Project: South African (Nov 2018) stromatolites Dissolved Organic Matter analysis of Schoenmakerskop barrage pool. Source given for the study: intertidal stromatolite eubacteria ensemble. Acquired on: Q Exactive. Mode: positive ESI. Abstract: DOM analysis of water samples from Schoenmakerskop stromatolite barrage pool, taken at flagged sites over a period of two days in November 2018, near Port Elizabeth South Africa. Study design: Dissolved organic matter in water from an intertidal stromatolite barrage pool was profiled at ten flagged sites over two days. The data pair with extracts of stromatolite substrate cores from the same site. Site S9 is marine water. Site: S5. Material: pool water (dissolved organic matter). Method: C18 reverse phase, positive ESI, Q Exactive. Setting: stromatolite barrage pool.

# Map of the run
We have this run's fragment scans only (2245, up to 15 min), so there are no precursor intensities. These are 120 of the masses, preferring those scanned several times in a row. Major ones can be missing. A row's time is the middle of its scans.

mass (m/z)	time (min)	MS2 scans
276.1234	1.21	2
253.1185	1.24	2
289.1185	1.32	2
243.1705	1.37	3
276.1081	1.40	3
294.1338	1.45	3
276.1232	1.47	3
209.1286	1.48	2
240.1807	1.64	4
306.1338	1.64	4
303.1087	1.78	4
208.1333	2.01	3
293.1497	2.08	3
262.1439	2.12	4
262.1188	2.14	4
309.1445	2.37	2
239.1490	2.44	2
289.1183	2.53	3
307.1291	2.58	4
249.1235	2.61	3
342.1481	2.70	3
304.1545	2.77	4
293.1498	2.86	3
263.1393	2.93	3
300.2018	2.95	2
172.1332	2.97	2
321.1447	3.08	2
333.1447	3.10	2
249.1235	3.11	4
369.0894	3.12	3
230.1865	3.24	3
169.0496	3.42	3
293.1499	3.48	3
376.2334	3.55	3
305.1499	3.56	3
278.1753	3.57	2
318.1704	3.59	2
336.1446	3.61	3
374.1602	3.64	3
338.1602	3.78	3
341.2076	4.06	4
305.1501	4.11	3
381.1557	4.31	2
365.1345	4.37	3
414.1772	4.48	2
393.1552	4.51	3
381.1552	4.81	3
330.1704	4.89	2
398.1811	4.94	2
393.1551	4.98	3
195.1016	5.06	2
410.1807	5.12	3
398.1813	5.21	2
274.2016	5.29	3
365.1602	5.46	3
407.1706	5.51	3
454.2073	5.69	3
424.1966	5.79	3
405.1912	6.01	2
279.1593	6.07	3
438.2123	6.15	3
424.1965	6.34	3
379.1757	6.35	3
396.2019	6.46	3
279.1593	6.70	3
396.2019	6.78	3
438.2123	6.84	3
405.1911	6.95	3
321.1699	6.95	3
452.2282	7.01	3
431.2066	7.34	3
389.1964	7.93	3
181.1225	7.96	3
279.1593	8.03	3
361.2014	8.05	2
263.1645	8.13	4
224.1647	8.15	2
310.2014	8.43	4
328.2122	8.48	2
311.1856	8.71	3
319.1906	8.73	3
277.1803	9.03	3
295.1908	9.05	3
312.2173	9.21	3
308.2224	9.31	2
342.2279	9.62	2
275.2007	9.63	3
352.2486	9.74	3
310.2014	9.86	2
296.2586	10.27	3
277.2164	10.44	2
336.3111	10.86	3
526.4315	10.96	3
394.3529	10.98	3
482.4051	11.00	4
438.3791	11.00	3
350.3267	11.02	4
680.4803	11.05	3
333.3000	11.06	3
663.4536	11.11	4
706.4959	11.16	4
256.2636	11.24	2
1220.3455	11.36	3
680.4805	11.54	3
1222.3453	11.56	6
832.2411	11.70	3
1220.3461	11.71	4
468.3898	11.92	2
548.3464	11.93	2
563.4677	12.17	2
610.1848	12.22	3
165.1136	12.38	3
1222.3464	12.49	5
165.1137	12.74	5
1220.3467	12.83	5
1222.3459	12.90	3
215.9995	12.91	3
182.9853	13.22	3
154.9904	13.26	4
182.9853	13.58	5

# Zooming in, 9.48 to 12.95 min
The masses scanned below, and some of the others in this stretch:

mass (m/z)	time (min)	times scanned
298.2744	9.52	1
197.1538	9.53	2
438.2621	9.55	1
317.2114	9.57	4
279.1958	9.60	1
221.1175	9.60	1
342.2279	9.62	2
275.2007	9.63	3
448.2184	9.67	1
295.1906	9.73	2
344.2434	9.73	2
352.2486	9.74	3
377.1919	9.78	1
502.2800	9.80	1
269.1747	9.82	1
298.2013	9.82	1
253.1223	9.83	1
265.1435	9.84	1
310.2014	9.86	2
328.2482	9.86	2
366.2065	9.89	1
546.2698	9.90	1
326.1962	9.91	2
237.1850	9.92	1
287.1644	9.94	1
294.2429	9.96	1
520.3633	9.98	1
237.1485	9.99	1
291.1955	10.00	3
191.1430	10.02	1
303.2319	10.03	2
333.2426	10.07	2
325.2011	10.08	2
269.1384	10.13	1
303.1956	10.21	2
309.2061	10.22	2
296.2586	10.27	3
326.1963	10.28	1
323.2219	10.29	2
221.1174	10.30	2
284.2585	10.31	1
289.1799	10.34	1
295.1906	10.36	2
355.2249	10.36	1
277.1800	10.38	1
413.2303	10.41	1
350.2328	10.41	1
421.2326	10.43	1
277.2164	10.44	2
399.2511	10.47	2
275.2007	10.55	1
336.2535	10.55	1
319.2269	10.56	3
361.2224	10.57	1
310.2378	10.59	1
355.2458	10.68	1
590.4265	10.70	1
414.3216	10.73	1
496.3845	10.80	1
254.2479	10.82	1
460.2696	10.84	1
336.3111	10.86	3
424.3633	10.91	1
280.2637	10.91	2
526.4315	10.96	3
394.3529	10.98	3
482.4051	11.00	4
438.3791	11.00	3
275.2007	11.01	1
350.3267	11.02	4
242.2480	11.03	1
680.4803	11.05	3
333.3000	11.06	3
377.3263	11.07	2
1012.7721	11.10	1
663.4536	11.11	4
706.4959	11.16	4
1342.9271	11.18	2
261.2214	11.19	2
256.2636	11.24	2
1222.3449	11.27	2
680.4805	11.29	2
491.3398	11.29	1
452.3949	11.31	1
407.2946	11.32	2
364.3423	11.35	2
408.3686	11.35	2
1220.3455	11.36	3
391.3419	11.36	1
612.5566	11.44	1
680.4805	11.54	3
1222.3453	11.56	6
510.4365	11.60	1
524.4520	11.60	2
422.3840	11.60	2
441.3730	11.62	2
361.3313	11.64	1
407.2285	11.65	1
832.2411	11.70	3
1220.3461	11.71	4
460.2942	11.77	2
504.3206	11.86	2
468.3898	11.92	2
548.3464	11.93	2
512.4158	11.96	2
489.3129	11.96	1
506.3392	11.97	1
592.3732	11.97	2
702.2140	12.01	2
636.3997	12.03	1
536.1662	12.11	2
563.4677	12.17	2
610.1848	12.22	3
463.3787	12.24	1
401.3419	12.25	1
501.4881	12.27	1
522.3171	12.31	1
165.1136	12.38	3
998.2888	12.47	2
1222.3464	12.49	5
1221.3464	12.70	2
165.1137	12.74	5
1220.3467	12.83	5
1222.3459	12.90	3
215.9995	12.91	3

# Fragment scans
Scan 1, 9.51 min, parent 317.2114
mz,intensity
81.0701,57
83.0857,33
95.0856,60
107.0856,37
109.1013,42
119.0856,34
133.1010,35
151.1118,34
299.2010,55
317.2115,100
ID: Composition C20H29O3+; not identified further. Confidence 1.00.
Peak assignments:
  m/z 317.2115 C20H29O3+ precursor
  m/z 299.2010 C20H27O2+ (H2O lost)
  m/z 151.1118 C10H15O+ (C10H14O2 lost)
  m/z 119.0856 C9H11+ (C11H18O3 lost)
  m/z 109.1013 C8H13+
  m/z 107.0856 C8H11+
  m/z 95.0856 C7H11+
  m/z 83.0857 C6H11+
  m/z 81.0701 C6H9+

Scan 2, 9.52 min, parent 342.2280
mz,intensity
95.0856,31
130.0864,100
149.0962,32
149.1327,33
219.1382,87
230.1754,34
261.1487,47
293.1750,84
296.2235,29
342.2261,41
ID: Composition C18H32NO5+; not identified further. Confidence 0.98.
Peak assignments:
  m/z 342.2261 C18H32NO5+ precursor
  m/z 293.1750 C17H25O4+
  m/z 261.1487 C16H21O3+
  m/z 230.1754 C12H24NO3+ (C6H8O2 lost)
  m/z 149.1327 C11H17+ (C7H15NO5 lost)
  m/z 149.0962 C10H13O+ (C8H19NO4 lost)
  m/z 130.0864 C6H12NO2+
  m/z 95.0856 C7H11+

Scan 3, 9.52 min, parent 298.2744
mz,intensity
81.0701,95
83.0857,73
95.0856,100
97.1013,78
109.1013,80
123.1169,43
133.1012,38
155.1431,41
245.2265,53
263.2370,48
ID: Composition C18H36NO2+; not identified further. Confidence 1.00. Class: Fatty Acyls.
Peak assignments:
  m/z 263.2370 C18H31O+ (H2O + NH3 lost)
  m/z 245.2265 C18H29+ (2 H2O + NH3 lost)
  m/z 155.1431 C10H19O+ (C8H17NO lost)
  m/z 123.1169 C9H15+ (C9H21NO2 lost)
  m/z 109.1013 C8H13+ (C10H23NO2 lost)
  m/z 97.1013 C7H13+
  m/z 95.0856 C7H11+
  m/z 83.0857 C6H11+
  m/z 81.0701 C6H9+

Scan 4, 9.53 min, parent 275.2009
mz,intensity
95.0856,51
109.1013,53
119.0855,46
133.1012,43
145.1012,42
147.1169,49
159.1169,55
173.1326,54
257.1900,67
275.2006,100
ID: Composition C18H27O2+; not identified further. Confidence 1.00.
Peak assignments:
  m/z 275.2006 C18H27O2+ precursor
  m/z 257.1900 C18H25O+ (H2O lost)
  m/z 173.1326 C13H17+ (C5H10O2 lost)
  m/z 159.1169 C12H15+ (C6H12O2 lost)
  m/z 147.1169 C11H15+ (C7H12O2 lost)
  m/z 145.1012 C11H13+ (C7H14O2 lost)
  m/z 119.0855 C9H11+ (C9H16O2 lost)
  m/z 109.1013 C8H13+ (C10H14O2 lost)
  m/z 95.0856 C7H11+ (C11H16O2 lost)

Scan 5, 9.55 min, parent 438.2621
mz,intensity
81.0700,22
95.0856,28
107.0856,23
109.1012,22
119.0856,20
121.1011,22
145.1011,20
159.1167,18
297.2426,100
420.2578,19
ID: [M+H]+ of LPE 15:1, C20H40NO7P (rule-based lipid annotation).
Peak assignments:
  m/z 297.2426 C18H33O3+ (C2H8NO4P lost)
  m/z 159.1167 C12H15+
  m/z 145.1011 C11H13+
  m/z 119.0856 C9H11+
  m/z 109.1012 C8H13+
  m/z 107.0856 C8H11+
  m/z 95.0856 C7H11+
  m/z 81.0700 C6H9+

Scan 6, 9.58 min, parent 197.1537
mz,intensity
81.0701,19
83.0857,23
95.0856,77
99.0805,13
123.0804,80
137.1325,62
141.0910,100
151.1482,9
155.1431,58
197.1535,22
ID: Composition C12H21O2+; not identified further. Confidence 1.00.
Peak assignments:
  m/z 197.1535 C12H21O2+ precursor
  m/z 155.1431 C10H19O+ (C2H2O lost)
  m/z 151.1482 C11H19+ (CH2O2 lost)
  m/z 141.0910 C8H13O2+ (C4H8 lost)
  m/z 137.1325 C10H17+ (C2H4O2 lost)
  m/z 99.0805 C6H11O+ (C6H10O lost)
  m/z 95.0856 C7H11+ (C5H10O2 lost)
  m/z 83.0857 C6H11+ (C6H10O2 lost)
  m/z 81.0701 C6H9+ (C6H12O2 lost)

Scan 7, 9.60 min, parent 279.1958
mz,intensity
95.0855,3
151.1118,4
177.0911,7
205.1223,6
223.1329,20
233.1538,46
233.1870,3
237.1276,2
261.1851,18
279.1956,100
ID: Composition C17H27O3+; not identified further. Confidence 0.99.
Peak assignments:
  m/z 279.1956 C17H27O3+ precursor
  m/z 261.1851 C17H25O2+ (H2O lost)
  m/z 233.1538 C15H21O2+ (C2H6O lost)
  m/z 223.1329 C13H19O3+ (C4H8 lost)
  m/z 205.1223 C13H17O2+ (C4H10O lost)
  m/z 177.0911 C11H13O2+ (C6H14O lost)
  m/z 151.1118 C10H15O+ (C7H12O2 lost)
  m/z 95.0855 C7H11+ (C10H16O3 lost)

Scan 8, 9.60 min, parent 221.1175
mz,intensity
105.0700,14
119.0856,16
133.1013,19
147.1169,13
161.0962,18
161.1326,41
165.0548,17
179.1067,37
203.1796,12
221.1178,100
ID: Composition C13H17O3+; not identified further. Confidence 1.00.
Peak assignments:
  m/z 221.1178 C13H17O3+ precursor
  m/z 179.1067 C11H15O2+ (C2H2O lost)
  m/z 165.0548 C9H9O3+ (C4H8 lost)
  m/z 161.0962 C11H13O+ (C2H4O2 lost)
  m/z 147.1169 C11H15+ (C2H2O3 lost)
  m/z 119.0856 C9H11+ (C4H6O3 lost)
  m/z 105.0700 C8H9+ (C5H8O3 lost)

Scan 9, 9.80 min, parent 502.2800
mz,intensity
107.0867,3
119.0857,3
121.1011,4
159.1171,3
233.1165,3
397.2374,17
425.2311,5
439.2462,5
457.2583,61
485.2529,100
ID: Ion C28H40NO7+, likely [M+NH4]+ of C28H36O7; structure open. Confidence 0.95.
Peak assignments:
  m/z 485.2529 C28H37O7+ (NH3 lost)
  m/z 457.2583 C27H37O6+ (CH3NO lost)
  m/z 425.2311 C26H33O5+ (C2H7NO2 lost)
  m/z 397.2374 C25H33O4+ (C3H7NO3 lost)

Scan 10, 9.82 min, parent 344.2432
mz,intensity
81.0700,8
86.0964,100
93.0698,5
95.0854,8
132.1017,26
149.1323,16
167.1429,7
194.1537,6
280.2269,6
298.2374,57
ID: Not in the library, but it fragments like 3-hydroxydecanoyl leucine (CCCCCCCC(O)CC(=O)NC(CC(C)C)C(=O)O) offset by +42.0106 = +C2H2O. That gives C18H33NO5 ([M+H]+). The scaffold is a hypothesis.
Peak assignments:
  m/z 298.2374 C17H32NO3+ (CH2O2 lost)
  m/z 280.2269 C17H30NO2+ (CH2O2 + H2O lost)
  m/z 132.1017 C6H14NO2+
  m/z 95.0854 C7H11+
  m/z 93.0698 C7H9+
  m/z 86.0964 C5H12N+
  m/z 81.0700 C6H9+

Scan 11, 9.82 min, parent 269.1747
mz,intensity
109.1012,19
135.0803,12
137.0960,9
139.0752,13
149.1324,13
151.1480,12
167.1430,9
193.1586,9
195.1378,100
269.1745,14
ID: Composition C15H25O4+; not identified further. Confidence 1.00.
Peak assignments:
  m/z 269.1745 C15H25O4+ precursor
  m/z 195.1378 C12H19O2+ (C3H6O2 lost)
  m/z 193.1586 C13H21O+ (C2H4O3 lost)
  m/z 167.1430 C11H19O+ (C4H6O3 lost)
  m/z 151.1480 C11H19+ (C4H6O4 lost)
  m/z 149.1324 C11H17+ (C4H8O4 lost)
  m/z 139.0752 C8H11O2+ (C7H14O2 lost)
  m/z 137.0960 C9H13O+ (C6H12O3 lost)
  m/z 109.1012 C8H13+ (C7H12O4 lost)

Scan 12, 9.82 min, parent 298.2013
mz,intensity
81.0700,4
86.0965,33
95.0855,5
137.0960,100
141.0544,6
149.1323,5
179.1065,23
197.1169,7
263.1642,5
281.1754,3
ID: Composition C16H28NO4+; not identified further. Confidence 1.00.
Peak assignments:
  m/z 263.1642 C16H23O3+ (H2O + NH3 lost)
  m/z 197.1169 C11H17O3+ (C5H11NO lost)
  m/z 179.1065 C11H15O2+ (C5H13NO2 lost)
  m/z 149.1323 C11H17+ (C5H11NO4 lost)
  m/z 141.0544 C7H9O3+ (C9H19NO lost)
  m/z 137.0960 C9H13O+ (C7H15NO3 lost)
  m/z 95.0855 C7H11+
  m/z 81.0700 C6H9+

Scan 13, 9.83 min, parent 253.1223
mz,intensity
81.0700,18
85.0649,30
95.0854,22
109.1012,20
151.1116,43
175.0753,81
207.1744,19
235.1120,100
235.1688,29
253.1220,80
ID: Composition C17H17O2+; not identified further. Confidence 1.00.
Peak assignments:
  m/z 253.1220 C17H17O2+ precursor
  m/z 235.1120 C17H15O+ (H2O lost)
  m/z 175.0753 C11H11O2+ (C6H6 lost)
  m/z 95.0854 C7H11+ (C10H6O2 lost)
  m/z 85.0649 C5H9O+ (C12H8O lost)
  m/z 81.0700 C6H9+ (C11H8O2 lost)

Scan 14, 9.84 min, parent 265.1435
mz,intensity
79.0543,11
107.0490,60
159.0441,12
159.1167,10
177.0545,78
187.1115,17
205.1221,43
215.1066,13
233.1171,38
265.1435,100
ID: Composition C15H21O4+; not identified further. Confidence 1.00.
Peak assignments:
  m/z 265.1435 C15H21O4+ precursor
  m/z 233.1171 C14H17O3+ (CH4O lost)
  m/z 215.1066 C14H15O2+
  m/z 205.1221 C13H17O2+ (C2H4O2 lost)
  m/z 187.1115 C13H15O+ (C2H6O3 lost)
  m/z 177.0545 C10H9O3+ (C5H12O lost)
  m/z 159.1167 C12H15+ (C3H6O4 lost)
  m/z 107.0490 C7H7O+ (C8H14O3 lost)
  m/z 79.0543 C6H7+ (C9H14O4 lost)

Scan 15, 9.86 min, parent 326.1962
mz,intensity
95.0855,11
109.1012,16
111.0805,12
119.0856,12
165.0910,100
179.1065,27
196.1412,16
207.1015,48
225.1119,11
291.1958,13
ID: Composition C17H28NO5+; not identified further. Confidence 0.92.
Peak assignments:
  m/z 225.1119 C12H17O4+ (C5H11NO lost)
  m/z 207.1015 C12H15O3+ (C5H13NO2 lost)
  m/z 179.1065 C11H15O2+ (C6H13NO3 lost)
  m/z 165.0910 C10H13O2+ (C7H15NO3 lost)
  m/z 119.0856 C9H11+
  m/z 111.0805 C7H11O+
  m/z 109.1012 C8H13+
  m/z 95.0855 C7H11+

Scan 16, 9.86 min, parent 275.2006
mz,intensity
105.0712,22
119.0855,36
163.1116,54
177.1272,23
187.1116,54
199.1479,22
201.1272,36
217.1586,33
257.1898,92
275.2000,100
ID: Composition C18H27O2+; not identified further. Confidence 1.00.
Peak assignments:
  m/z 275.2000 C18H27O2+ precursor
  m/z 257.1898 C18H25O+ (H2O lost)
  m/z 217.1586 C15H21O+ (C3H6O lost)
  m/z 201.1272 C14H17O+ (C4H10O lost)
  m/z 199.1479 C15H19+ (C3H8O2 lost)
  m/z 187.1116 C13H15O+ (C5H12O lost)
  m/z 177.1272 C12H17O+ (C6H10O lost)
  m/z 163.1116 C11H15O+ (C7H12O lost)
  m/z 119.0855 C9H11+ (C9H16O2 lost)

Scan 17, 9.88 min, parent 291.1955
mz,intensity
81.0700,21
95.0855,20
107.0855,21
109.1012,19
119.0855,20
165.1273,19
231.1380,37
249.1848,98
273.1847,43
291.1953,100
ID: Composition C18H27O3+; not identified further. Confidence 1.00.
Peak assignments:
  m/z 291.1953 C18H27O3+ precursor
  m/z 273.1847 C18H25O2+ (H2O lost)
  m/z 249.1848 C16H25O2+ (C2H2O lost)
  m/z 231.1380 C15H19O2+ (C3H8O lost)
  m/z 165.1273 C11H17O+ (C7H10O2 lost)
  m/z 119.0855 C9H11+ (C9H16O3 lost)
  m/z 109.1012 C8H13+ (C10H14O3 lost)
  m/z 107.0855 C8H11+ (C10H16O3 lost)
  m/z 95.0855 C7H11+ (C11H16O3 lost)
  m/z 81.0700 C6H9+

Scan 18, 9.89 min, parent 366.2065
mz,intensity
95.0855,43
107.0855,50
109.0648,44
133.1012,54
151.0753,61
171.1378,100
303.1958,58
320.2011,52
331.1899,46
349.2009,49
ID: Ion formula probably C23H28NO3+. Confidence 0.77.
Peak assignments:
  m/z 320.2011 C22H26NO+ (CH2O2 lost)
  m/z 171.1378 C10H19O2+ (C13H9NO lost)
  m/z 151.0753 C9H11O2+
  m/z 109.0648 C7H9O+
  m/z 107.0855 C8H11+
  m/z 95.0855 C7H11+

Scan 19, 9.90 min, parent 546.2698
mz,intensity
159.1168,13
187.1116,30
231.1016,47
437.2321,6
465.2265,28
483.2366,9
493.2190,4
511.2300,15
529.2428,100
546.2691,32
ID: Ion C29H40NO9+, likely [M+NH4]+ of C29H36O9; structure open. Confidence 0.82.
Peak assignments:
  m/z 546.2691 C29H40NO9+ precursor
  m/z 529.2428 C29H37O9+ (NH3 lost)
  m/z 483.2366 C28H35O7+ (CH5NO2 lost)
  m/z 465.2265 C28H33O6+
  m/z 437.2321 C27H33O5+ (C2H7NO4 lost)
  m/z 231.1016 C14H15O3+
  m/z 187.1116 C13H15O+
  m/z 159.1168 C12H15+

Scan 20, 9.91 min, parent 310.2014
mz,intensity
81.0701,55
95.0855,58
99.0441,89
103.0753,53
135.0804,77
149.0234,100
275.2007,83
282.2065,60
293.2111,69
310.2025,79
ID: Composition C17H28NO4+; not identified further. Confidence 0.98.
Peak assignments:
  m/z 310.2025 C17H28NO4+ precursor
  m/z 282.2065 C16H28NO3+ (CO lost)
  m/z 149.0234 C8H5O3+
  m/z 103.0753 C5H11O2+
  m/z 99.0441 C5H7O2+
  m/z 95.0855 C7H11+
  m/z 81.0701 C6H9+

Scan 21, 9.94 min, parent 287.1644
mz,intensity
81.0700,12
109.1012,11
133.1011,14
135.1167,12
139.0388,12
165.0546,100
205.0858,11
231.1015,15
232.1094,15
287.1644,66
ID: Composition C18H23O3+; not identified further. Confidence 1.00.
Peak assignments:
  m/z 287.1644 C18H23O3+ precursor
  m/z 232.1094 C14H16O3+•
  m/z 231.1015 C14H15O3+ (C4H8 lost)
  m/z 205.0858 C12H13O3+ (C6H10 lost)
  m/z 165.0546 C9H9O3+ (C9H14 lost)
  m/z 139.0388 C7H7O3+ (C11H16 lost)
  m/z 135.1167 C10H15+ (C8H8O3 lost)
  m/z 109.1012 C8H13+ (C10H10O3 lost)
  m/z 81.0700 C6H9+

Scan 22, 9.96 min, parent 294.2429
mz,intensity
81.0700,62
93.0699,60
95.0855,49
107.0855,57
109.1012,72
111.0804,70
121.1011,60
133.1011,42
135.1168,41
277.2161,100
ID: Composition C18H32NO2+; not identified further. Confidence 1.00.
Peak assignments:
  m/z 277.2161 C18H29O2+ (NH3 lost)
  m/z 135.1168 C10H15+ (C8H17NO2 lost)
  m/z 111.0804 C7H11O+ (C11H21NO lost)
  m/z 109.1012 C8H13+ (C10H19NO2 lost)
  m/z 107.0855 C8H11+ (C10H21NO2 lost)
  m/z 95.0855 C7H11+ (C11H21NO2 lost)
  m/z 93.0699 C7H9+
  m/z 81.0700 C6H9+

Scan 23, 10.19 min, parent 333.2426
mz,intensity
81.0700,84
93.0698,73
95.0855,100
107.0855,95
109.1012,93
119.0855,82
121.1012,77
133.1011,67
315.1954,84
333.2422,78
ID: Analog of Norethandrolone (CCC1(O)CCC2C3CCC4=CC(=O)CCC4C3CCC21C); mass difference +30.0106, +CH2O. Ion C21H33O3+, neutral C21H32O3. Treat the relationship as a lead only.
Peak assignments:
  m/z 333.2422 C21H33O3+ precursor
  m/z 119.0855 C9H11+
  m/z 109.1012 C8H13+
  m/z 107.0855 C8H11+
  m/z 95.0855 C7H11+
  m/z 93.0698 C7H9+
  m/z 81.0700 C6H9+

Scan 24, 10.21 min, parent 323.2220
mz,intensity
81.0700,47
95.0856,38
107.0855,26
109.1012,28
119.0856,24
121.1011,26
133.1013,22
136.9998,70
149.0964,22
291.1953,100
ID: Composition C19H31O4+; not identified further. Confidence 1.00.
Peak assignments:
  m/z 291.1953 C18H27O3+ (CH4O lost)
  m/z 149.0964 C10H13O+ (C9H18O3 lost)
  m/z 119.0856 C9H11+
  m/z 109.1012 C8H13+
  m/z 107.0855 C8H11+
  m/z 95.0856 C7H11+
  m/z 81.0700 C6H9+

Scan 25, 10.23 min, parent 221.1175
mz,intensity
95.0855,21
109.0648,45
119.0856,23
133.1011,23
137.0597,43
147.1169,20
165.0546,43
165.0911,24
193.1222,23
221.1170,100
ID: Ion C13H17O3+, likely [M+H]+ of C13H16O3; structure open. Confidence 0.72.
Peak assignments:
  m/z 221.1170 C13H17O3+ precursor
  m/z 193.1222 C12H17O2+ (CO lost)
  m/z 165.0911 C10H13O2+ (C3H4O lost)
  m/z 165.0546 C9H9O3+ (C4H8 lost)
  m/z 147.1169 C11H15+ (C2H2O3 lost)
  m/z 137.0597 C8H9O2+ (C5H8O lost)
  m/z 119.0856 C9H11+ (C4H6O3 lost)
  m/z 109.0648 C7H9O+ (C6H8O2 lost)
  m/z 95.0855 C7H11+ (C6H6O3 lost)

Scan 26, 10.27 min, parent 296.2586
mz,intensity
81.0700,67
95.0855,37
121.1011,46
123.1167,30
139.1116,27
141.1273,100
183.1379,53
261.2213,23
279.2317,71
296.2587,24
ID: Composition C18H34NO2+; not identified further. Confidence 1.00.
Peak assignments:
  m/z 296.2587 C18H34NO2+ precursor
  m/z 279.2317 C18H31O2+ (NH3 lost)
  m/z 261.2213 C18H29O+ (H2O + NH3 lost)
  m/z 183.1379 C11H19O2+ (C7H15N lost)
  m/z 141.1273 C9H17O+ (C9H17NO lost)
  m/z 139.1116 C9H15O+ (C9H19NO lost)
  m/z 123.1167 C9H15+ (C9H19NO2 lost)
  m/z 95.0855 C7H11+
  m/z 81.0700 C6H9+

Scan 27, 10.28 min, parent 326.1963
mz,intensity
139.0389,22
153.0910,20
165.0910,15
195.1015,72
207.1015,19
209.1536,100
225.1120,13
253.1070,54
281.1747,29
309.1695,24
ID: Ion C17H28NO5+, likely [M+NH4]+ of C17H24O5; structure open. Confidence 0.87.
Peak assignments:
  m/z 309.1695 C17H25O5+ (NH3 lost)
  m/z 281.1747 C16H25O4+ (CH3NO lost)
  m/z 253.1070 C13H17O5+ (C4H11N lost)
  m/z 225.1120 C12H17O4+ (C5H11NO lost)
  m/z 209.1536 C13H21O2+ (C4H7NO3 lost)
  m/z 207.1015 C12H15O3+ (C5H13NO2 lost)
  m/z 195.1015 C11H15O3+ (C6H13NO2 lost)
  m/z 165.0910 C10H13O2+ (C7H15NO3 lost)
  m/z 153.0910 C9H13O2+ (C8H15NO3 lost)
  m/z 139.0389 C7H7O3+ (C10H21NO2 lost)

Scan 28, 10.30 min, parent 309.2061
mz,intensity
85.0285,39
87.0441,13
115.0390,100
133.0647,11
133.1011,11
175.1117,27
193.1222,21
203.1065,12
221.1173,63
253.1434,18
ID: Composition C18H29O4+; not identified further. Confidence 0.97.
Peak assignments:
  m/z 253.1434 C14H21O4+ (C4H8 lost)
  m/z 221.1173 C13H17O3+ (C5H12O lost)
  m/z 193.1222 C12H17O2+ (C6H12O2 lost)
  m/z 175.1117 C12H15O+ (C6H14O3 lost)
  m/z 133.0647 C9H9O+ (C9H20O3 lost)
  m/z 115.0390 C5H7O3+ (C13H22O lost)
  m/z 87.0441 C4H7O2+
  m/z 85.0285 C4H5O2+

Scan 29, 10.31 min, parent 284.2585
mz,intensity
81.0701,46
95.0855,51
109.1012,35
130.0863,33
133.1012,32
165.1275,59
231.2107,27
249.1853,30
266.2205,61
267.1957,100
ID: Composition C17H34NO2+; not identified further. Confidence 0.99.
Peak assignments:
  m/z 231.2107 C17H27+ (2 H2O + NH3 lost)
  m/z 130.0863 C6H12NO2+ (C11H22 lost)
  m/z 109.1012 C8H13+ (C9H21NO2 lost)
  m/z 95.0855 C7H11+ (C10H23NO2 lost)
  m/z 81.0701 C6H9+

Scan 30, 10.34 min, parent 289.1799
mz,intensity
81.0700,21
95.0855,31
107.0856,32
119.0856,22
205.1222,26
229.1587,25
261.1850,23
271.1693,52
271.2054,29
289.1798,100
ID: Composition C18H25O3+; not identified further. Confidence 1.00.
Peak assignments:
  m/z 289.1798 C18H25O3+ precursor
  m/z 271.1693 C18H23O2+ (H2O lost)
  m/z 261.1850 C17H25O2+ (CO lost)
  m/z 229.1587 C16H21O+ (C2H4O2 lost)
  m/z 205.1222 C13H17O2+ (C5H8O lost)
  m/z 119.0856 C9H11+ (C9H14O3 lost)
  m/z 107.0856 C8H11+ (C10H14O3 lost)
  m/z 95.0855 C7H11+ (C11H14O3 lost)
  m/z 81.0700 C6H9+

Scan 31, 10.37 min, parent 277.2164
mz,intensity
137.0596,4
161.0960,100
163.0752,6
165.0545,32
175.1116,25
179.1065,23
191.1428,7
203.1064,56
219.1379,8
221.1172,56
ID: Composition C18H29O2+; not identified further. Confidence 1.00.
Peak assignments:
  m/z 219.1379 C14H19O2+ (C4H10 lost)
  m/z 191.1428 C13H19O+ (C5H10O lost)
  m/z 179.1065 C11H15O2+ (C7H14 lost)
  m/z 175.1116 C12H15O+ (C6H14O lost)
  m/z 163.0752 C10H11O2+ (C8H18 lost)
  m/z 161.0960 C11H13O+ (C7H16O lost)
  m/z 137.0596 C8H9O2+ (C10H20 lost)

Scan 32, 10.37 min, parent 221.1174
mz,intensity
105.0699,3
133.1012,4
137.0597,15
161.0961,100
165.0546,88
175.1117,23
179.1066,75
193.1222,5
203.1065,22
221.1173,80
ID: Composition C13H17O3+; not identified further. Confidence 1.00.
Peak assignments:
  m/z 221.1173 C13H17O3+ precursor
  m/z 203.1065 C13H15O2+ (H2O lost)
  m/z 193.1222 C12H17O2+ (CO lost)
  m/z 179.1066 C11H15O2+ (C2H2O lost)
  m/z 175.1117 C12H15O+ (CH2O2 lost)
  m/z 165.0546 C9H9O3+ (C4H8 lost)
  m/z 161.0961 C11H13O+ (C2H4O2 lost)
  m/z 137.0597 C8H9O2+ (C5H8O lost)

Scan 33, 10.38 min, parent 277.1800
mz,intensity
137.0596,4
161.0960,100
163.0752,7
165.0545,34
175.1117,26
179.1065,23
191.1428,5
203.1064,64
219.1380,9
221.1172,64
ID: Composition C17H25O3+; not identified further. Confidence 1.00.
Peak assignments:
  m/z 221.1172 C13H17O3+ (C4H8 lost)
  m/z 219.1380 C14H19O2+ (C3H6O lost)
  m/z 203.1064 C13H15O2+ (C4H10O lost)
  m/z 191.1428 C13H19O+ (C4H6O2 lost)
  m/z 179.1065 C11H15O2+ (C6H10O lost)
  m/z 175.1117 C12H15O+ (C5H10O2 lost)
  m/z 165.0545 C9H9O3+ (C8H16 lost)
  m/z 163.0752 C10H11O2+ (C7H14O lost)
  m/z 161.0960 C11H13O+ (C6H12O2 lost)
  m/z 137.0596 C8H9O2+ (C9H16O lost)

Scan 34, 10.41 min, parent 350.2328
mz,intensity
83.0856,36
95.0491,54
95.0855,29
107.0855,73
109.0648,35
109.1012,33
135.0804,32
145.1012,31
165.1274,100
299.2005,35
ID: Composition C20H32NO4+; not identified further. Confidence 1.00.
Peak assignments:
  m/z 165.1274 C11H17O+ (C9H15NO3 lost)
  m/z 145.1012 C11H13+
  m/z 109.1012 C8H13+
  m/z 109.0648 C7H9O+
  m/z 107.0855 C8H11+
  m/z 95.0855 C7H11+
  m/z 95.0491 C6H7O+
  m/z 83.0856 C6H11+

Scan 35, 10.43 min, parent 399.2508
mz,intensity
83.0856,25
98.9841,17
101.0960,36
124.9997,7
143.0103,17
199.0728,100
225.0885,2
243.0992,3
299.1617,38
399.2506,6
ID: Tri(butoxyethyl)phosphate, C18H39O7P, [M+H]+, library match (level 2). SMILES CCCCOCCOP(=O)(OCCOCCCC)OCCOCCCC. Belongs to Organic acids and derivatives > Organic phosphoric acids and derivatives.
Peak assignments:
  m/z 399.2506 C18H40O7P+ precursor
  m/z 299.1617 C12H28O6P+ (C6H12O lost)
  m/z 243.0992 C8H20O6P+ (C10H20O lost)
  m/z 225.0885 C8H18O5P+ (C10H22O2 lost)
  m/z 199.0728 C6H16O5P+
  m/z 143.0103 C2H8O5P+
  m/z 124.9997 C2H6O4P+
  m/z 101.0960 C6H13O+
  m/z 98.9841 H4O4P+
  m/z 83.0856 C6H11+

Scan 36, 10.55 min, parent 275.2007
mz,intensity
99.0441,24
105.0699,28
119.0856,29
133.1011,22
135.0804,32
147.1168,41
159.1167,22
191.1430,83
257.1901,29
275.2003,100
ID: Composition C18H27O2+; not identified further. Confidence 1.00.
Peak assignments:
  m/z 275.2003 C18H27O2+ precursor
  m/z 257.1901 C18H25O+ (H2O lost)
  m/z 191.1430 C13H19O+ (C5H8O lost)
  m/z 159.1167 C12H15+ (C6H12O2 lost)
  m/z 147.1168 C11H15+ (C7H12O2 lost)
  m/z 119.0856 C9H11+ (C9H16O2 lost)
  m/z 105.0699 C8H9+ (C10H18O2 lost)
  m/z 99.0441 C5H7O2+ (C13H20 lost)

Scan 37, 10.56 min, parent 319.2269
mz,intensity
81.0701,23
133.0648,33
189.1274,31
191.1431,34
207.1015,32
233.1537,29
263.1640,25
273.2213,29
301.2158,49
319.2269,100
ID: Composition C20H31O3+; not identified further. Confidence 1.00.
Peak assignments:
  m/z 319.2269 C20H31O3+ precursor
  m/z 301.2158 C20H29O2+ (H2O lost)
  m/z 273.2213 C19H29O+ (CH2O2 lost)
  m/z 263.1640 C16H23O3+ (C4H8 lost)
  m/z 233.1537 C15H21O2+ (C5H10O lost)
  m/z 207.1015 C12H15O3+ (C8H16 lost)
  m/z 191.1431 C13H19O+ (C7H12O2 lost)
  m/z 189.1274 C13H17O+ (C7H14O2 lost)
  m/z 133.0648 C9H9O+ (C11H22O2 lost)
  m/z 81.0701 C6H9+

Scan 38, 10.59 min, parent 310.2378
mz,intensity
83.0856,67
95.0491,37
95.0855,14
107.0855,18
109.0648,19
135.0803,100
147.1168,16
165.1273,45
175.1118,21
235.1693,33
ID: Composition C18H32NO3+; not identified further. Confidence 0.97.
Peak assignments:
  m/z 235.1693 C15H23O2+ (C3H9NO lost)
  m/z 165.1273 C11H17O+ (C7H15NO2 lost)
  m/z 147.1168 C11H15+ (C7H17NO3 lost)
  m/z 109.0648 C7H9O+
  m/z 107.0855 C8H11+
  m/z 95.0855 C7H11+
  m/z 95.0491 C6H7O+
  m/z 83.0856 C6H11+

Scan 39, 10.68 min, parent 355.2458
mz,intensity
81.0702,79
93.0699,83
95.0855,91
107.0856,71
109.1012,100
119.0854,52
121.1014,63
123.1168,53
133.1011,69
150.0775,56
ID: By mass alone: 150.0775 C6H8N5+, 123.1168 C9H15+, 119.0854 C9H11+, 109.1012 C8H13+, 107.0856 C8H11+, 95.0855 C7H11+, 93.0699 C7H9+, 81.0702 C6H9+. Ranked ion formulas (unconfirmed): C16H31N6O3+ 0.14. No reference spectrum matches.

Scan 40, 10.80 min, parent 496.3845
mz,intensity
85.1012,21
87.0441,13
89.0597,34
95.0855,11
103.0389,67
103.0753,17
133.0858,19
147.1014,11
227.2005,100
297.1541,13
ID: Ion C25H54NO8+, likely [M+NH4]+ of C25H50O8; structure open. Confidence 0.77.
Candidates for C25H50O8 [M+NH4]+, with the chance of each:
  9% CCCCCCCCCCCC(=O)OCCOCCOCCOCCOCCOCCOC
  4% CCCCCCCCCCCCCOCCOCCOCCOCCOCCOCC(=O)O
  87% none of these
Peak assignments:
  m/z 297.1541 C12H25O8+ (C13H29N lost)
  m/z 227.2005 C14H27O2+
  m/z 147.1014 C7H15O3+
  m/z 103.0753 C5H11O2+
  m/z 103.0389 C4H7O3+
  m/z 95.0855 C7H11+
  m/z 89.0597 C4H9O2+
  m/z 87.0441 C4H7O2+
  m/z 85.1012 C6H13+

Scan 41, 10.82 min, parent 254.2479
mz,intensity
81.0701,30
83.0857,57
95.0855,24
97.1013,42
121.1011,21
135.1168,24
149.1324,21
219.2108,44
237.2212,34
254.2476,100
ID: Ion C16H32NO+, likely [M+H]+ of C16H31NO; structure open. Confidence 0.73. Class: Fatty Acyls.
Peak assignments:
  m/z 254.2476 C16H32NO+ precursor
  m/z 237.2212 C16H29O+ (NH3 lost)
  m/z 219.2108 C16H27+ (H2O + NH3 lost)
  m/z 135.1168 C10H15+
  m/z 97.1013 C7H13+ (C9H19NO lost)
  m/z 95.0855 C7H11+ (C9H21NO lost)
  m/z 83.0857 C6H11+ (C10H21NO lost)
  m/z 81.0701 C6H9+ (C10H23NO lost)

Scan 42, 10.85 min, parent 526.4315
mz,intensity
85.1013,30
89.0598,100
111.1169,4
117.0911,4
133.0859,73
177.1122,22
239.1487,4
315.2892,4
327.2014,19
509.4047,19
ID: Ion C27H60NO8+, likely [M+NH4]+ of C27H56O8; structure open. Confidence 0.95. Class: Organooxygen compounds.
Candidates for C27H56O8 [M+NH4]+, with the chance of each:
  19% CCCCCCCCCCCCCOCCOCCOCCOCCOCCOCCOCCO
  10% CCCCCCCCCCCC(C)OCCOCCOCCOCCOCCOCCOCCO (in silico)
  71% none of these
Peak assignments:
  m/z 509.4047 C27H57O8+ (NH3 lost)
  m/z 327.2014 C14H31O8+ (C13H29N lost)
  m/z 239.1487 C10H23O6+
  m/z 117.0911 C6H13O2+
  m/z 111.1169 C8H15+
  m/z 85.1013 C6H13+

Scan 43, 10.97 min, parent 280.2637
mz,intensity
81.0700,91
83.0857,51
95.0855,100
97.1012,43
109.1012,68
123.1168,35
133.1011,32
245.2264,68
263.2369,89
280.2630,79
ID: Composition C18H34NO+; not identified further. Confidence 0.99. Class: Fatty Acyls.
Peak assignments:
  m/z 280.2630 C18H34NO+ precursor
  m/z 263.2369 C18H31O+ (NH3 lost)
  m/z 245.2264 C18H29+ (H2O + NH3 lost)
  m/z 123.1168 C9H15+ (C9H19NO lost)
  m/z 109.1012 C8H13+ (C10H21NO lost)
  m/z 97.1012 C7H13+ (C11H21NO lost)
  m/z 95.0855 C7H11+ (C11H23NO lost)
  m/z 83.0857 C6H11+ (C12H23NO lost)
  m/z 81.0700 C6H9+ (C12H25NO lost)

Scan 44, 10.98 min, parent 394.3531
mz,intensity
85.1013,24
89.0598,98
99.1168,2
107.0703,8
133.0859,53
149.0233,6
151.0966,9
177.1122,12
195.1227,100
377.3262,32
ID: Ion C21H48NO5+, likely [M+NH4]+ of C21H44O5; structure open. Confidence 0.95. Class: Organooxygen compounds.
Candidates for C21H44O5 [M+NH4]+, with the chance of each:
  13% 2-[2-[2-(2-tridecoxyethoxy)ethoxy]ethoxy]ethanol, CCCCCCCCCCCCCOCCOCCOCCOCCO
  6% 2-[2-[2-(2-tridecan-7-yloxyethoxy)ethoxy]ethoxy]ethanol, CCCCCCC(CCCCCC)OCCOCCOCCOCCO
  4% CCCCCCCCCCCC(C)OCCOCCOCCOCCO (in silico)
  77% none of these
Peak assignments:
  m/z 377.3262 C21H45O5+ (NH3 lost)
  m/z 195.1227 C8H19O5+ (C13H29N lost)
  m/z 151.0966 C6H15O4+
  m/z 107.0703 C4H11O3+
  m/z 85.1013 C6H13+

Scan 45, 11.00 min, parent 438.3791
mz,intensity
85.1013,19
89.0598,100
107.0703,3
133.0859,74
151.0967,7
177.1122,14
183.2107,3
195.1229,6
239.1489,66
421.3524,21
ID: Ion C23H52NO6+, likely [M+NH4]+ of C23H48O6; structure open. Confidence 0.99. Class: Organooxygen compounds.
Peak assignments:
  m/z 421.3524 C23H49O6+ (NH3 lost)
  m/z 239.1489 C10H23O6+ (C13H29N lost)
  m/z 195.1229 C8H19O5+
  m/z 151.0967 C6H15O4+
  m/z 85.1013 C6H13+

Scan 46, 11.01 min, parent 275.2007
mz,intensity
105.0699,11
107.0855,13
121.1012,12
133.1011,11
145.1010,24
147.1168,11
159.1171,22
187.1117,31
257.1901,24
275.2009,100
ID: Composition C18H27O2+; not identified further. Confidence 1.00.
Peak assignments:
  m/z 275.2009 C18H27O2+ precursor
  m/z 257.1901 C18H25O+ (H2O lost)
  m/z 187.1117 C13H15O+ (C5H12O lost)
  m/z 159.1171 C12H15+ (C6H12O2 lost)
  m/z 147.1168 C11H15+ (C7H12O2 lost)
  m/z 145.1010 C11H13+ (C7H14O2 lost)
  m/z 107.0855 C8H11+ (C10H16O2 lost)
  m/z 105.0699 C8H9+ (C10H18O2 lost)

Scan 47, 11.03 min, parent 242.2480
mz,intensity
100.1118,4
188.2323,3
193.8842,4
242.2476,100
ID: Ion formula probably C15H32NO+.

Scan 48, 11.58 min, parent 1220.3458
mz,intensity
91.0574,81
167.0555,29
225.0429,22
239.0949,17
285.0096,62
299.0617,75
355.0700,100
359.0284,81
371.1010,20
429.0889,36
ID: Reads as siloxane background ion. Confidence 0.95.

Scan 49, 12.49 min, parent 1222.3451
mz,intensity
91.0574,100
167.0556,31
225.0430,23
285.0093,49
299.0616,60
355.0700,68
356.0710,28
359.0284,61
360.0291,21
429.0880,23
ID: Reads as siloxane background ion. Confidence 0.95.

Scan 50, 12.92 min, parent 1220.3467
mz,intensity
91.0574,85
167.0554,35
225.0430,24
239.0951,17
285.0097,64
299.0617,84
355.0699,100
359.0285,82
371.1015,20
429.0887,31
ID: Reads as siloxane background ion. Confidence 0.95.

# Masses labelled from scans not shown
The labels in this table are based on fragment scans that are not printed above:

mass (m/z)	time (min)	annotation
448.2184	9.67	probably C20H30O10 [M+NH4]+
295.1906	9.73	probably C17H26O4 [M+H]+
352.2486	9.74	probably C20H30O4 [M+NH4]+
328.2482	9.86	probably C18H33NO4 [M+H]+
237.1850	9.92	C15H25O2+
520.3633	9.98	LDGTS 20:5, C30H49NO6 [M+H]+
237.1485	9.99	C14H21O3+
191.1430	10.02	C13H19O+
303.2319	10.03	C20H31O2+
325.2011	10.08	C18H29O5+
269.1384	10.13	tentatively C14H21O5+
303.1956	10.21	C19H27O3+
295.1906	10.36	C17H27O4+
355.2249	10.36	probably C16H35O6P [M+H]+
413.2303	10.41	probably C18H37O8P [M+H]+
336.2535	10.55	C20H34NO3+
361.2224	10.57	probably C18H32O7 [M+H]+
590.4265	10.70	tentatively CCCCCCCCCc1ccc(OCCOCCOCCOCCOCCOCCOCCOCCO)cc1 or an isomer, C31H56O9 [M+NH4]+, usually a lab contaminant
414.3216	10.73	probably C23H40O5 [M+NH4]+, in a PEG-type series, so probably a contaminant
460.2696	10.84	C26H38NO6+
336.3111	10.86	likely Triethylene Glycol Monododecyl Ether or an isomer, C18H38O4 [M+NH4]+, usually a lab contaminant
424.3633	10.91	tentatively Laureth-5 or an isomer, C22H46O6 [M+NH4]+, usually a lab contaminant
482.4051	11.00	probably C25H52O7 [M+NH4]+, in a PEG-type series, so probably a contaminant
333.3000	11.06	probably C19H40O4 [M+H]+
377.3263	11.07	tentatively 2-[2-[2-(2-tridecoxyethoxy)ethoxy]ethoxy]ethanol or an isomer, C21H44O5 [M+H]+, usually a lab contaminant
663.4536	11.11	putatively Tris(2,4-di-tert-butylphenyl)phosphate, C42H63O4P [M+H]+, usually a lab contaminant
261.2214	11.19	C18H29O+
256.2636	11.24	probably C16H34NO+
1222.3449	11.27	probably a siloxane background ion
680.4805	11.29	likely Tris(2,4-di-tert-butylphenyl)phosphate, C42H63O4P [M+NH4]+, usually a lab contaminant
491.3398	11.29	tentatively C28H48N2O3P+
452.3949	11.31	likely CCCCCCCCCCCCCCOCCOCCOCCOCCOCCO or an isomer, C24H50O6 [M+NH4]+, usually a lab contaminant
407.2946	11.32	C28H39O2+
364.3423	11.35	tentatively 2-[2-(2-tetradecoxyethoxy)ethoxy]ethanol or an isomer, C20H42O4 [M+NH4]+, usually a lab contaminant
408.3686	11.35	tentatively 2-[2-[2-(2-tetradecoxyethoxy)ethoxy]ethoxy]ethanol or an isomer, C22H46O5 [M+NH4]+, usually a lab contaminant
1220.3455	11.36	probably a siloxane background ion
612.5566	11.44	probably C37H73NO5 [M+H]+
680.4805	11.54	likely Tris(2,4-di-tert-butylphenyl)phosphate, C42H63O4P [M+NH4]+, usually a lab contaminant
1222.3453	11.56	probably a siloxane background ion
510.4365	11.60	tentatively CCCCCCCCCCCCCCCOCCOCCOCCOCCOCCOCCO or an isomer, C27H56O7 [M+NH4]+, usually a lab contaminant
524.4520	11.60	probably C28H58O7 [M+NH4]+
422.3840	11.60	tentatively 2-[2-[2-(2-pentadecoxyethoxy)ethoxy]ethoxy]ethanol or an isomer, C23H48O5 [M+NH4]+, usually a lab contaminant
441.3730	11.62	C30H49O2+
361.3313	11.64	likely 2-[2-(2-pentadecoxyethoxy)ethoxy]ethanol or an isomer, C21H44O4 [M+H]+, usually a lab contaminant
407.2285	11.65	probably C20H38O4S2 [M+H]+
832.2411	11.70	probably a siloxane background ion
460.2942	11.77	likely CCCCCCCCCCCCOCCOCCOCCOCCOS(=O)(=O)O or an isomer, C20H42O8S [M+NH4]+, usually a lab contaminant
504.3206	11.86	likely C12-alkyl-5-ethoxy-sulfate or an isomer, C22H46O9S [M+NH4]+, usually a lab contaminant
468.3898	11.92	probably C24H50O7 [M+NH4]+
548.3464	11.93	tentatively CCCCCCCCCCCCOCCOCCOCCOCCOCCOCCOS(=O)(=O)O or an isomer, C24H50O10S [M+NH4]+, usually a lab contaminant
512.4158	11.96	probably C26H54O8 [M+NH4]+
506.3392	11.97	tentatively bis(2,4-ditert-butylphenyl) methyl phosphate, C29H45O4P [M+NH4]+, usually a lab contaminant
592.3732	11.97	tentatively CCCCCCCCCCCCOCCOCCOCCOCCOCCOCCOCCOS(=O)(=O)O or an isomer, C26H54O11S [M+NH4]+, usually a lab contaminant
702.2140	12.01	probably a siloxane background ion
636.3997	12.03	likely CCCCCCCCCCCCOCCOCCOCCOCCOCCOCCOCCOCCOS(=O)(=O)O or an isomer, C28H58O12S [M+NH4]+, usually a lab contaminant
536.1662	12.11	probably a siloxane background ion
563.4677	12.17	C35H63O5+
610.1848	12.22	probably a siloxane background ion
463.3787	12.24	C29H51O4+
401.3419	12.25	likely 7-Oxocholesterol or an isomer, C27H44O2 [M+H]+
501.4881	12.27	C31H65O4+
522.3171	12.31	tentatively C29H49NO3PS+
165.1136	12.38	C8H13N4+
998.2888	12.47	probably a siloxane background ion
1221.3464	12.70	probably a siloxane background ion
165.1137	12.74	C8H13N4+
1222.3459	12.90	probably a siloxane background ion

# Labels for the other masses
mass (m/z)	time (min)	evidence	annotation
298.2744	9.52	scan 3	C18H36NO2+
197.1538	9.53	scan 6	C12H21O2+
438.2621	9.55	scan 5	LPE 15:1, C20H40NO7P [M+H]+
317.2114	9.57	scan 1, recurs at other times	C20H29O3+ (perhaps background, or a peak's tail)
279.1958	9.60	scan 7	C17H27O3+
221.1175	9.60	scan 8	C13H17O3+
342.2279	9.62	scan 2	C18H32NO5+
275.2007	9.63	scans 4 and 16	C18H27O2+
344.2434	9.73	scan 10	probably C18H33NO5 [M+H]+
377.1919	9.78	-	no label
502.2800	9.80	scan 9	probably C28H36O7 [M+NH4]+
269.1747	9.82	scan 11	C15H25O4+
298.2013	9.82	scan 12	C16H28NO4+
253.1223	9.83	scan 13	C17H17O2+
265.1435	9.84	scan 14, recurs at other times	C15H21O4+ (perhaps background, or a peak's tail)
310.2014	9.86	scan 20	C17H28NO4+
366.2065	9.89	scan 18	tentatively C23H28NO3+
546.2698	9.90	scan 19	probably C29H36O9 [M+NH4]+
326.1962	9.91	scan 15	C17H28NO5+
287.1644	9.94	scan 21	C18H23O3+
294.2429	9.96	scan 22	C18H32NO2+
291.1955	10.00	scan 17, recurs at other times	C18H27O3+ (perhaps background, or a peak's tail)
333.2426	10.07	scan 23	C21H33O3+
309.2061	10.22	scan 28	C18H29O4+
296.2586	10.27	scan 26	C18H34NO2+
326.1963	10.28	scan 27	probably C17H24O5 [M+NH4]+
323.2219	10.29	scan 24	C19H31O4+
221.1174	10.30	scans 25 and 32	probably C13H16O3 [M+H]+
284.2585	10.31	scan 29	C17H34NO2+
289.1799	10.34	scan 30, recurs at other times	C18H25O3+ (perhaps background, or a peak's tail)
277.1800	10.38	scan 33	C17H25O3+
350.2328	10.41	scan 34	C20H32NO4+
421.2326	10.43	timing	probably [M+Na]+ of the molecule that gives 399.2511 (putatively Tri(butoxyethyl)phosphate), usually a lab contaminant
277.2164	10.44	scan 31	C18H29O2+
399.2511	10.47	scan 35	putatively Tri(butoxyethyl)phosphate, C18H39O7P [M+H]+, usually a lab contaminant
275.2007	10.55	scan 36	C18H27O2+
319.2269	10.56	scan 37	C20H31O3+
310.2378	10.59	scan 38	C18H32NO3+
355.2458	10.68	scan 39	no label
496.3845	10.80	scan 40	probably C25H50O8 [M+NH4]+
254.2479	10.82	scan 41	probably C16H31NO [M+H]+
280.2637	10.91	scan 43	C18H34NO+
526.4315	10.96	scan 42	probably C27H56O8 [M+NH4]+, in a PEG-type series, so probably a contaminant
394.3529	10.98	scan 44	probably C21H44O5 [M+NH4]+, in a PEG-type series, so probably a contaminant
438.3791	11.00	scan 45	probably C23H48O6 [M+NH4]+, in a PEG-type series, so probably a contaminant
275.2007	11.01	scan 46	C18H27O2+
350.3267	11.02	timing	probably [M+NH4]+ of the molecule that gives 333.3000 (C19H40O4)
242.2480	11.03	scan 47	tentatively C15H32NO+
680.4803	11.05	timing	probably [M+NH4]+ of the molecule that gives 663.4536 (putatively Tris(2,4-di-tert-butylphenyl)phosphate), usually a lab contaminant
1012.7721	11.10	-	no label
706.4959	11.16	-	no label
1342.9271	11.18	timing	probably [2M+NH4]+ of the molecule that gives 663.4536 (putatively Tris(2,4-di-tert-butylphenyl)phosphate), usually a lab contaminant
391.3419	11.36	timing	probably [M+H]+ of the molecule that gives 408.3686 (C22H46O5), usually a lab contaminant
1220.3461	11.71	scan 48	probably a siloxane background ion
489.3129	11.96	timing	probably [M+H]+ of the molecule that gives 506.3392 (tentatively bis(2,4-ditert-butylphenyl) methyl phosphate), usually a lab contaminant
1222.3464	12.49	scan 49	probably a siloxane background ion
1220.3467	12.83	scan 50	probably a siloxane background ion
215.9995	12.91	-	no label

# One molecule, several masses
- At 10.47 min, 2 masses probably come from one molecule, putatively Tri(butoxyethyl)phosphate (C18H39O7P), usually a lab contaminant: 399.2511 [M+H]+ and 421.2326 [M+Na]+.
- At 11.06 min, 2 masses probably come from one molecule, C19H40O4: 333.3000 [M+H]+ and 350.3267 [M+NH4]+.
- At 11.11 min, 3 masses probably come from one molecule, putatively Tris(2,4-di-tert-butylphenyl)phosphate (C42H63O4P), usually a lab contaminant: 663.4536 [M+H]+, 680.4803 [M+NH4]+ and 1342.9271 [2M+NH4]+.
- At 11.35 min, 2 masses probably come from one molecule, tentatively 2-[2-[2-(2-tetradecoxyethoxy)ethoxy]ethoxy]ethanol or an isomer (C22H46O5), usually a lab contaminant: 408.3686 [M+NH4]+ and 391.3419 [M+H]+.
- At 11.97 min, 2 masses probably come from one molecule, tentatively bis(2,4-ditert-butylphenyl) methyl phosphate (C29H45O4P), usually a lab contaminant: 506.3392 [M+NH4]+ and 489.3129 [M+H]+.